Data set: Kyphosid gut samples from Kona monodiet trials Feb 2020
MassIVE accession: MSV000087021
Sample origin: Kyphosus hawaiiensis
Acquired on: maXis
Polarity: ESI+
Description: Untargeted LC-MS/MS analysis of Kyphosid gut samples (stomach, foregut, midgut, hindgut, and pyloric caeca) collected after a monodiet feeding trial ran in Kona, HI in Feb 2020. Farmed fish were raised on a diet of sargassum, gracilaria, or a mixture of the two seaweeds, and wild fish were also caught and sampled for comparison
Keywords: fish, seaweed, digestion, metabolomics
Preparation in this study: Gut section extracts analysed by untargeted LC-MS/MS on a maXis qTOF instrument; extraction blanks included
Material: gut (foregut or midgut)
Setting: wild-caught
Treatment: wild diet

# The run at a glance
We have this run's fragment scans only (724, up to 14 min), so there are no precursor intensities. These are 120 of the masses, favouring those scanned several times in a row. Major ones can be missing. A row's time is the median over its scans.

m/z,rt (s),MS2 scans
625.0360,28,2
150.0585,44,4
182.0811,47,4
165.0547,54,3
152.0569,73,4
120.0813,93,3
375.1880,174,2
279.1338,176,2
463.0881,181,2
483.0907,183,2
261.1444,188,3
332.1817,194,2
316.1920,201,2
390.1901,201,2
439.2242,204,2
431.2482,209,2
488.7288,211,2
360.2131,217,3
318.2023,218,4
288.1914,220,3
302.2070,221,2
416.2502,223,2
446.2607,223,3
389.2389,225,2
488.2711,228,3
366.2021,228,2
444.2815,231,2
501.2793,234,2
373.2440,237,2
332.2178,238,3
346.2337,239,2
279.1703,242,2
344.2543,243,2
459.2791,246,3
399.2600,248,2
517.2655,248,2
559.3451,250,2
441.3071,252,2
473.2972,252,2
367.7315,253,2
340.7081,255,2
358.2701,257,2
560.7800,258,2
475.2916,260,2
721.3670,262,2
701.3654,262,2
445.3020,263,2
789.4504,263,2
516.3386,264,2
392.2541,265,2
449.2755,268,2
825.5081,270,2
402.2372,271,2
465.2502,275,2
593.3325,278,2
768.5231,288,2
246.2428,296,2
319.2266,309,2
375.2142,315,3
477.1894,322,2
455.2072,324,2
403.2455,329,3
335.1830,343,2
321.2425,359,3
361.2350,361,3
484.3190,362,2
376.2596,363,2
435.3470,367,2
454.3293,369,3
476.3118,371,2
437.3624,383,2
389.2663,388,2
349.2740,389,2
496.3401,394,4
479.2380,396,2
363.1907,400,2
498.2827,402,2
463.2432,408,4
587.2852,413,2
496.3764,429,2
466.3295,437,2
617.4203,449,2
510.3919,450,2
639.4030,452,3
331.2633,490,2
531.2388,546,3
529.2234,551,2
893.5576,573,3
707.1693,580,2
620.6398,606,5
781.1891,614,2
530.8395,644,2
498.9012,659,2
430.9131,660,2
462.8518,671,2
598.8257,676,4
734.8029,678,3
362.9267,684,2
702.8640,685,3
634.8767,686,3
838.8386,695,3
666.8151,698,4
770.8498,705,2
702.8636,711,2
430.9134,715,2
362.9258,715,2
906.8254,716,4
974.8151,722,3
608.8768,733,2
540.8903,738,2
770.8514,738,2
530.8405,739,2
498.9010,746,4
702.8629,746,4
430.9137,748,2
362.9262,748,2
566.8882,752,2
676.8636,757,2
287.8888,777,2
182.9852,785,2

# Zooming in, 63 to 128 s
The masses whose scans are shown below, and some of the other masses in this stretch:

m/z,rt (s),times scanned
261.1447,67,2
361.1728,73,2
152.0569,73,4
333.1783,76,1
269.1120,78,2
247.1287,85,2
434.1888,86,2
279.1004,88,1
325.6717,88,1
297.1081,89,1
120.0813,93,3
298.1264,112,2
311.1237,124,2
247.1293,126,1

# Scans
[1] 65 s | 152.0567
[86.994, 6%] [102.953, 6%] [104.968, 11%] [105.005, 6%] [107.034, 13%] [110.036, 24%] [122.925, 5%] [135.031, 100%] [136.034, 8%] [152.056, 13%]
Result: Ion formula C5H6N5O+; adduct and structure open. Likely class: Imidazopyrimidines. A better scan would help confirm this.
Assigned peaks:
135.031 = C5H3N4O+ (loss of NH3)
152.056 = C5H6N5O+ (precursor)

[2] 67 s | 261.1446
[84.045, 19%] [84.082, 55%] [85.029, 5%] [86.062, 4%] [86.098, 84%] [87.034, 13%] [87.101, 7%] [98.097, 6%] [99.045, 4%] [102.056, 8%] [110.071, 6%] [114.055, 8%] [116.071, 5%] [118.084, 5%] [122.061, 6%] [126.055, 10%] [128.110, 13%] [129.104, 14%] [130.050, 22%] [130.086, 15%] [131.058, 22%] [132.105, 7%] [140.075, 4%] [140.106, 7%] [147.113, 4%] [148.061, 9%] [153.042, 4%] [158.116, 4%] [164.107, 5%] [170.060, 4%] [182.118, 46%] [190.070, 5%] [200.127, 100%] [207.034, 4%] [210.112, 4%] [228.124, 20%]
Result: Ion formula C11H21N2O5+; adduct and structure open. A better scan would help confirm this.

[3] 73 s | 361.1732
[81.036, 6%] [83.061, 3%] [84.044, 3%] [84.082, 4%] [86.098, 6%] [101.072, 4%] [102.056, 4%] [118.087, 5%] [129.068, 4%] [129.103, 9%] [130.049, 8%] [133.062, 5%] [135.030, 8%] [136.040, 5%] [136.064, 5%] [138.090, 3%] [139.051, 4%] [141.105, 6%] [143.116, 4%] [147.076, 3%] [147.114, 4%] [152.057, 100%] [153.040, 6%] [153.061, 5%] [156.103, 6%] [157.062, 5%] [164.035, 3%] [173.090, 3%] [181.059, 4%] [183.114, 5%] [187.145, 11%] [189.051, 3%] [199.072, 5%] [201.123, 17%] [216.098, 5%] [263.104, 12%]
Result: Ion C14H25N4O7+, likely [M+H]+ of C14H24N4O7; structure open. A better scan would help confirm this.
Assigned peaks:
101.072 = C4H9N2O+
118.087 = C5H12NO2+
129.103 = C6H13N2O+
130.049 = C5H8NO3+
133.062 = C4H9N2O3+
136.040 = C7H6NO2+
139.051 = C6H7N2O2+
152.057 = C4H10NO5+
156.103 = C8H14NO2+
183.114 = C9H15N2O2+
187.145 = C9H19N2O2+
199.072 = C8H11N2O4+
201.123 = C9H17N2O3+
216.098 = C8H14N3O4+
263.104 = C13H15N2O4+

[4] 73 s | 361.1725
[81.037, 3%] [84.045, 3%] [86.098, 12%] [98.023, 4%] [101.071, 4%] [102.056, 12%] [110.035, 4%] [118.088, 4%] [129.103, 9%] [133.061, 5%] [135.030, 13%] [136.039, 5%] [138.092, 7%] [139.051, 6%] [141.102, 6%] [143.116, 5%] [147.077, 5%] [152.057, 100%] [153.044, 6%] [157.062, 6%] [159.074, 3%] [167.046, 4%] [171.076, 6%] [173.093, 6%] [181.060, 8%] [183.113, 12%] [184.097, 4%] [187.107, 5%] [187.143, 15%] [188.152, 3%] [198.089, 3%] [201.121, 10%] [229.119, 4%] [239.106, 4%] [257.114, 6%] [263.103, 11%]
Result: Ion C14H25N4O7+, likely [M+H]+ of C14H24N4O7; structure open. A better scan would help confirm this.
Assigned peaks:
102.056 = C4H8NO2+
110.035 = C4H4N3O+
129.103 = C6H13N2O+
133.061 = C4H9N2O3+
138.092 = C8H12NO+
139.051 = C6H7N2O2+
147.077 = C5H11N2O3+
152.057 = C4H10NO5+
157.062 = C6H9N2O3+
173.093 = C7H13N2O3+
183.113 = C9H15N2O2+
184.097 = C9H14NO3+
257.114 = C11H17N2O5+
263.103 = C13H15N2O4+

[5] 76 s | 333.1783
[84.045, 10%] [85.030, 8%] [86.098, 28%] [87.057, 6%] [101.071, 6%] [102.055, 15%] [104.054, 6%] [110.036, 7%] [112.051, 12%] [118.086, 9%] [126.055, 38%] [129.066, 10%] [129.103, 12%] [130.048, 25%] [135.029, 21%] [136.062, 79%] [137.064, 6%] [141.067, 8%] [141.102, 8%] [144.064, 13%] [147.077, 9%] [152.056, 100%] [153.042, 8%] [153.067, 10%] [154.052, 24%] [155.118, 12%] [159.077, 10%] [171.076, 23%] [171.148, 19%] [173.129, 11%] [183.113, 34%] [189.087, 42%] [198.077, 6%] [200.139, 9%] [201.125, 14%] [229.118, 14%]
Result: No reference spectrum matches. Formula: undetermined. By mass alone: 173.129 C8H17N2O2+, 171.076 C7H11N2O3+, 159.077 C6H11N2O3+, 155.118 C8H15N2O+, 153.067 C7H9N2O2+, 147.077 C5H11N2O3+, 141.102 C7H13N2O+, 136.062 C5H6N5+, 129.103 C6H13N2O+, 129.066 C5H9N2O2+, 126.055 C6H8NO2+, 112.051 C4H6N3O+, 102.055 C4H8NO2+, 84.045 C4H6NO+. Possible markers: 136.062 (protonated adenine).

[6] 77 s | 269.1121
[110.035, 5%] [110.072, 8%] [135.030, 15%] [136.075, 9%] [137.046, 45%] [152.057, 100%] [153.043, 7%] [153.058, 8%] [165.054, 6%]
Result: Likely Ser-Tyr, NC(CO)C(=O)NC(Cc1ccc(O)cc1)C(=O)O or a close isomer (C12H16N2O5, [M+H]+). Likely class: Carboxylic acids and derivatives. A better scan would help confirm this.
Ranked candidates for C12H16N2O5 [M+H]+:
Ser-Tyr, NC(CO)C(=O)NC(Cc1ccc(O)cc1)C(=O)O, p=40%
none of these, p=60%
Assigned peaks:
135.030 = C4H7O5+
136.075 = C8H10NO+
152.057 = C4H10NO5+

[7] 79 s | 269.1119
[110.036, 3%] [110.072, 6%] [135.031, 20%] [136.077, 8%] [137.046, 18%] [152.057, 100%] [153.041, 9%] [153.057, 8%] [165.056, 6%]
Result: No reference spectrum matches. Formula: undetermined. By mass alone: 137.046 C5H5N4O+, 135.031 C5H3N4O+, 110.072 C5H8N3+.

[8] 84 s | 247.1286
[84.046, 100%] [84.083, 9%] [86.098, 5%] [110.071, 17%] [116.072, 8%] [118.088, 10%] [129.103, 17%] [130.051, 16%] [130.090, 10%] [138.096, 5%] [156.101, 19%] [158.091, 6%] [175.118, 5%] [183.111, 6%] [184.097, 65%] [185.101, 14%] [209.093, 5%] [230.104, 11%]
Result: Ion formula C10H19N2O5+; adduct and structure open. A better scan would help confirm this.

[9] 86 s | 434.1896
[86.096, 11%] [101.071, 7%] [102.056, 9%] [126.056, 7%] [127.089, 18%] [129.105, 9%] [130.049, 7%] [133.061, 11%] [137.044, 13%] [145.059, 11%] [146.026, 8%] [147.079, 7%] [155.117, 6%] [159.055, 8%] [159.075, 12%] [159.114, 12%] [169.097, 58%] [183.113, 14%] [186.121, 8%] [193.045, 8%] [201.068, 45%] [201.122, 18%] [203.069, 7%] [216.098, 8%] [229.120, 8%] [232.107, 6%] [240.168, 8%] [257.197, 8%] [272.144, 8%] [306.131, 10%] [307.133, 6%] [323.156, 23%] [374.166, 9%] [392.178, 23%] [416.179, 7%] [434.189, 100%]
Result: Ion C17H32N5O4S2+, likely [M+H]+ of C17H31N5O4S2; structure open. A better scan would help confirm this.
Assigned peaks:
86.096 = C5H12N+
101.071 = C4H9N2O+
102.056 = C4H8NO2+
126.056 = C6H8NO2+
130.049 = C5H8NO3+
133.061 = C4H9N2O3+
147.079 = C8H9N3+•
159.055 = C9H7N2O+
159.114 = C7H15N2O2+
169.097 = C6H11N5O+•
183.113 = C9H15N2O2+
201.068 = C6H11N5OS+•
203.069 = C10H9N3O2+•
216.098 = C8H14N3O4+
240.168 = C7H22N5O4+
257.197 = C12H25N4O2+
272.144 = C12H22N3O2S+
306.131 = C12H24N3O2S2+
416.179 = C17H30N5O3S2+ (loss of H2O)
434.189 = C17H32N5O4S2+ (precursor)

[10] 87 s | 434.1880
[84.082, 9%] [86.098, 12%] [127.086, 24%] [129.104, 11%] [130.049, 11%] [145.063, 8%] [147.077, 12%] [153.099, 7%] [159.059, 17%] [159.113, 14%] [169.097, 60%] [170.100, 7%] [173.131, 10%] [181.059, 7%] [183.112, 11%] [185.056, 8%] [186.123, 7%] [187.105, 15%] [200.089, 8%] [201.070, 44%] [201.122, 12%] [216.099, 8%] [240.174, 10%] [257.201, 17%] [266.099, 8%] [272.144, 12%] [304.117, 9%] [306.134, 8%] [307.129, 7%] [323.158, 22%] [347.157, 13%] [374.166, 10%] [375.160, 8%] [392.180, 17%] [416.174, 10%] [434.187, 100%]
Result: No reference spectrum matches. Formula: undetermined. Neutral losses: C2H2O to 392.180. By mass alone: 169.097 C8H13N2O2+, 159.113 C7H15N2O2+, 147.077 C5H11N2O3+.

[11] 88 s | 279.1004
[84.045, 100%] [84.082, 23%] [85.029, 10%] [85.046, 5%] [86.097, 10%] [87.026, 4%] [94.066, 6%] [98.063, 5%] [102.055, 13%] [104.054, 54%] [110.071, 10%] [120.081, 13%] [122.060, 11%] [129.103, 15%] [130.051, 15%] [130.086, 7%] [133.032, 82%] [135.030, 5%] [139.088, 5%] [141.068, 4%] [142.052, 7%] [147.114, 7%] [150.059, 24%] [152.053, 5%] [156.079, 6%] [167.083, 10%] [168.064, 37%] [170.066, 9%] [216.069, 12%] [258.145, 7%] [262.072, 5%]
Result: [M+H]+ of C10H18N2O5S, probably gamma-Glutamylmethionine, CSCCC(NC(=O)CCC(N)C(=O)O)C(=O)O. Likely class: Carboxylic acids and derivatives.
Ranked candidates for C10H18N2O5S [M+H]+:
gamma-Glutamylmethionine, CSCCC(NC(=O)CCC(N)C(=O)O)C(=O)O, p=76%
none of these, p=24%
Assigned peaks:
84.045 = C4H6NO+
84.082 = C5H10N+
85.029 = C4H5O2+
86.097 = C5H12N+
87.026 = C4H7S+
94.066 = C6H8N+
102.055 = C4H8NO2+ from *CCC(N)C(=O)O
104.054 = C4H10NS+
120.081 = C8H10N+
122.060 = C7H8NO+
129.103 = C6H13N2O+
130.051 = C5H8NO3+ from *C(=O)CCC(N)C(=O)O
130.086 = C6H12NO2+
133.032 = C5H9O2S+ from *C(CCSC)C(=O)O
139.088 = C7H11N2O+
147.114 = C6H15N2O2+
150.059 = C5H12NO2S+ from *NC(CCSC)C(=O)O
152.053 = C8H10NS+
216.069 = C9H14NO3S+ (loss of CH5NO2)

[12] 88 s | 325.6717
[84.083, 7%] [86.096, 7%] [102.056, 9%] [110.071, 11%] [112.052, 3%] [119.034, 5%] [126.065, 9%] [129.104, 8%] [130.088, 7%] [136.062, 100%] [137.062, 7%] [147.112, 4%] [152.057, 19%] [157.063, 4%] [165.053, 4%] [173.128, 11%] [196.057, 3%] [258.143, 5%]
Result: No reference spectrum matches. Formula: undetermined. By mass alone: 102.056 C4H8NO2+, 86.096 C5H12N+.

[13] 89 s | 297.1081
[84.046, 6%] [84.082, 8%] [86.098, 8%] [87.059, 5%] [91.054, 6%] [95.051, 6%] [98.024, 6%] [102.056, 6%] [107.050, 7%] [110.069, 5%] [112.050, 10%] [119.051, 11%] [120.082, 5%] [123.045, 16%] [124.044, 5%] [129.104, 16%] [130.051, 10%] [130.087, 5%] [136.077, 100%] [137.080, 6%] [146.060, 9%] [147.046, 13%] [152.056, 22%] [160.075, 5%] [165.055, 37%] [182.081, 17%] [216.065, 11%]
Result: [M+H]+ of C13H16N2O6; a weak lead is Aspartyltyrosine, NC(CC(=O)O)C(=O)NC(Cc1ccc(O)cc1)C(=O)O or something close to it. Likely class: Carboxylic acids and derivatives.
Assigned peaks:
84.082 = C5H10N+
91.054 = C7H7+
98.024 = C4H4NO2+
102.056 = C4H8NO2+
107.050 = C7H7O+
123.045 = C7H7O2+
130.051 = C5H8NO3+
130.087 = C6H12NO2+
136.077 = C8H10NO+
146.060 = C9H8NO+
152.056 = C4H10NO5+
165.055 = C9H9O3+
182.081 = C9H12NO3+

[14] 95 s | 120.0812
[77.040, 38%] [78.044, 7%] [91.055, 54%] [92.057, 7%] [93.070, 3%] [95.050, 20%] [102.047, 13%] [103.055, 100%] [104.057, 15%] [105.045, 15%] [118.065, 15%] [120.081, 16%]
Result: Tentative composition C8H10N+. A better scan would help confirm this.
Assigned peaks:
91.055 = C7H7+ (loss of CH3N)
102.047 = C8H6+•
103.055 = C8H7+ (loss of NH3)
120.081 = C8H10N+ (precursor)

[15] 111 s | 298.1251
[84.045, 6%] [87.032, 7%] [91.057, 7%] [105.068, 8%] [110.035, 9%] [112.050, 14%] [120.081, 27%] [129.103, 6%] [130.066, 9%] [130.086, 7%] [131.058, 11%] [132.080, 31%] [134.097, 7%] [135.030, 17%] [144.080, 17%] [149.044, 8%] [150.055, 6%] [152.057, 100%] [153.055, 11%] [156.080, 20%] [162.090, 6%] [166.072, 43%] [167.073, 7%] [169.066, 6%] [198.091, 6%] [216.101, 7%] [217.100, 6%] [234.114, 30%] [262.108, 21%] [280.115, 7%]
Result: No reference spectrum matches. Formula: undetermined. By mass alone: 166.072 C6H8N5O+, 134.097 C9H12N+, 130.066 C9H8N+, 120.081 C8H10N+, 84.045 C4H6NO+. Possible markers: 120.081 (phenylalanine immonium).

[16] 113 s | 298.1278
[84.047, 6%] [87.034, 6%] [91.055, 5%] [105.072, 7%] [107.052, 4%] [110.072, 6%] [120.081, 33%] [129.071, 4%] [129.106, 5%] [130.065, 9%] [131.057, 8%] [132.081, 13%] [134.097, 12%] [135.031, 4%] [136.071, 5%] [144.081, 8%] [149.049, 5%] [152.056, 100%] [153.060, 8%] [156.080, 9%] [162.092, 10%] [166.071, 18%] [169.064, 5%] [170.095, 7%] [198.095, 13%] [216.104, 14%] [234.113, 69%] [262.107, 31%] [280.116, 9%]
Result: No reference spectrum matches. Ranked ion formulas (unconfirmed): C14H20NO6+ 0.78. The first would be C14H19NO6 as [M+H]+. Assuming C14H20NO6+: fragments: 234.113 C13H16NO3+, 169.064 C12H9O+, 166.071 C5H12NO5+, 162.092 C10H12NO+, 152.056 C4H10NO5+, 144.081 C10H10N+, 134.097 C9H12N+, 132.081 C9H10N+, 130.065 C9H8N+, 129.071 C10H9+, 120.081 C8H10N+, 91.055 C7H7+. Neutral losses: 2 H2O to 262.107, CH2O2 + H2O to 234.113.

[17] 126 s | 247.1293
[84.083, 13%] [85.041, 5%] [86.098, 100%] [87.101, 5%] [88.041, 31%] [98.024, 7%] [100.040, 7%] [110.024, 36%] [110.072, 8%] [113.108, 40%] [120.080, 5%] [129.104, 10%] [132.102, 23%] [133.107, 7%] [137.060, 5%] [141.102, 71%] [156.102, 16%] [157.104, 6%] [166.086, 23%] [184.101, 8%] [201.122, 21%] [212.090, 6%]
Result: Ion formula C10H19N2O5+; adduct and structure open. Likely class: Carboxylic acids and derivatives. A better scan would help confirm this.
Assigned peaks:
85.041 = C3H5N2O+
98.024 = C4H4NO2+
100.040 = C4H6NO2+
110.024 = C5H4NO2+
113.108 = C6H13N2+
132.102 = C6H14NO2+
137.060 = C8H9O2+
141.102 = C7H13N2O+
156.102 = C8H14NO2+ (loss of C2H5NO3)
166.086 = C9H12NO2+

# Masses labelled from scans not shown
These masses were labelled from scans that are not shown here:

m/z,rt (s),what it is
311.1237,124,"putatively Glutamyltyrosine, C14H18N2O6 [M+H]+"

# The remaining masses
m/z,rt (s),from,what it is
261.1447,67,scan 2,probably C11H21N2O5+
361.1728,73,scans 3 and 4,probably C14H24N4O7 [M+H]+
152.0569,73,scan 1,probably C5H6N5O+
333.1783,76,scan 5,unknown
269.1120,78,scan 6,"likely Ser-Tyr or an isomer, C12H16N2O5 [M+H]+"
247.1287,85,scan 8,probably C10H19N2O5+
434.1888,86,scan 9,probably C17H31N5O4S2 [M+H]+
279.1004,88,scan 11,"likely gamma-Glutamylmethionine, C10H18N2O5S [M+H]+"
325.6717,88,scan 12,unknown
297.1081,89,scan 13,"tentatively Aspartyltyrosine or an isomer, C13H16N2O6 [M+H]+"
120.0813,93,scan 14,tentatively C8H10N+
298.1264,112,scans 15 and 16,unknown
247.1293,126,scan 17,probably C10H19N2O5+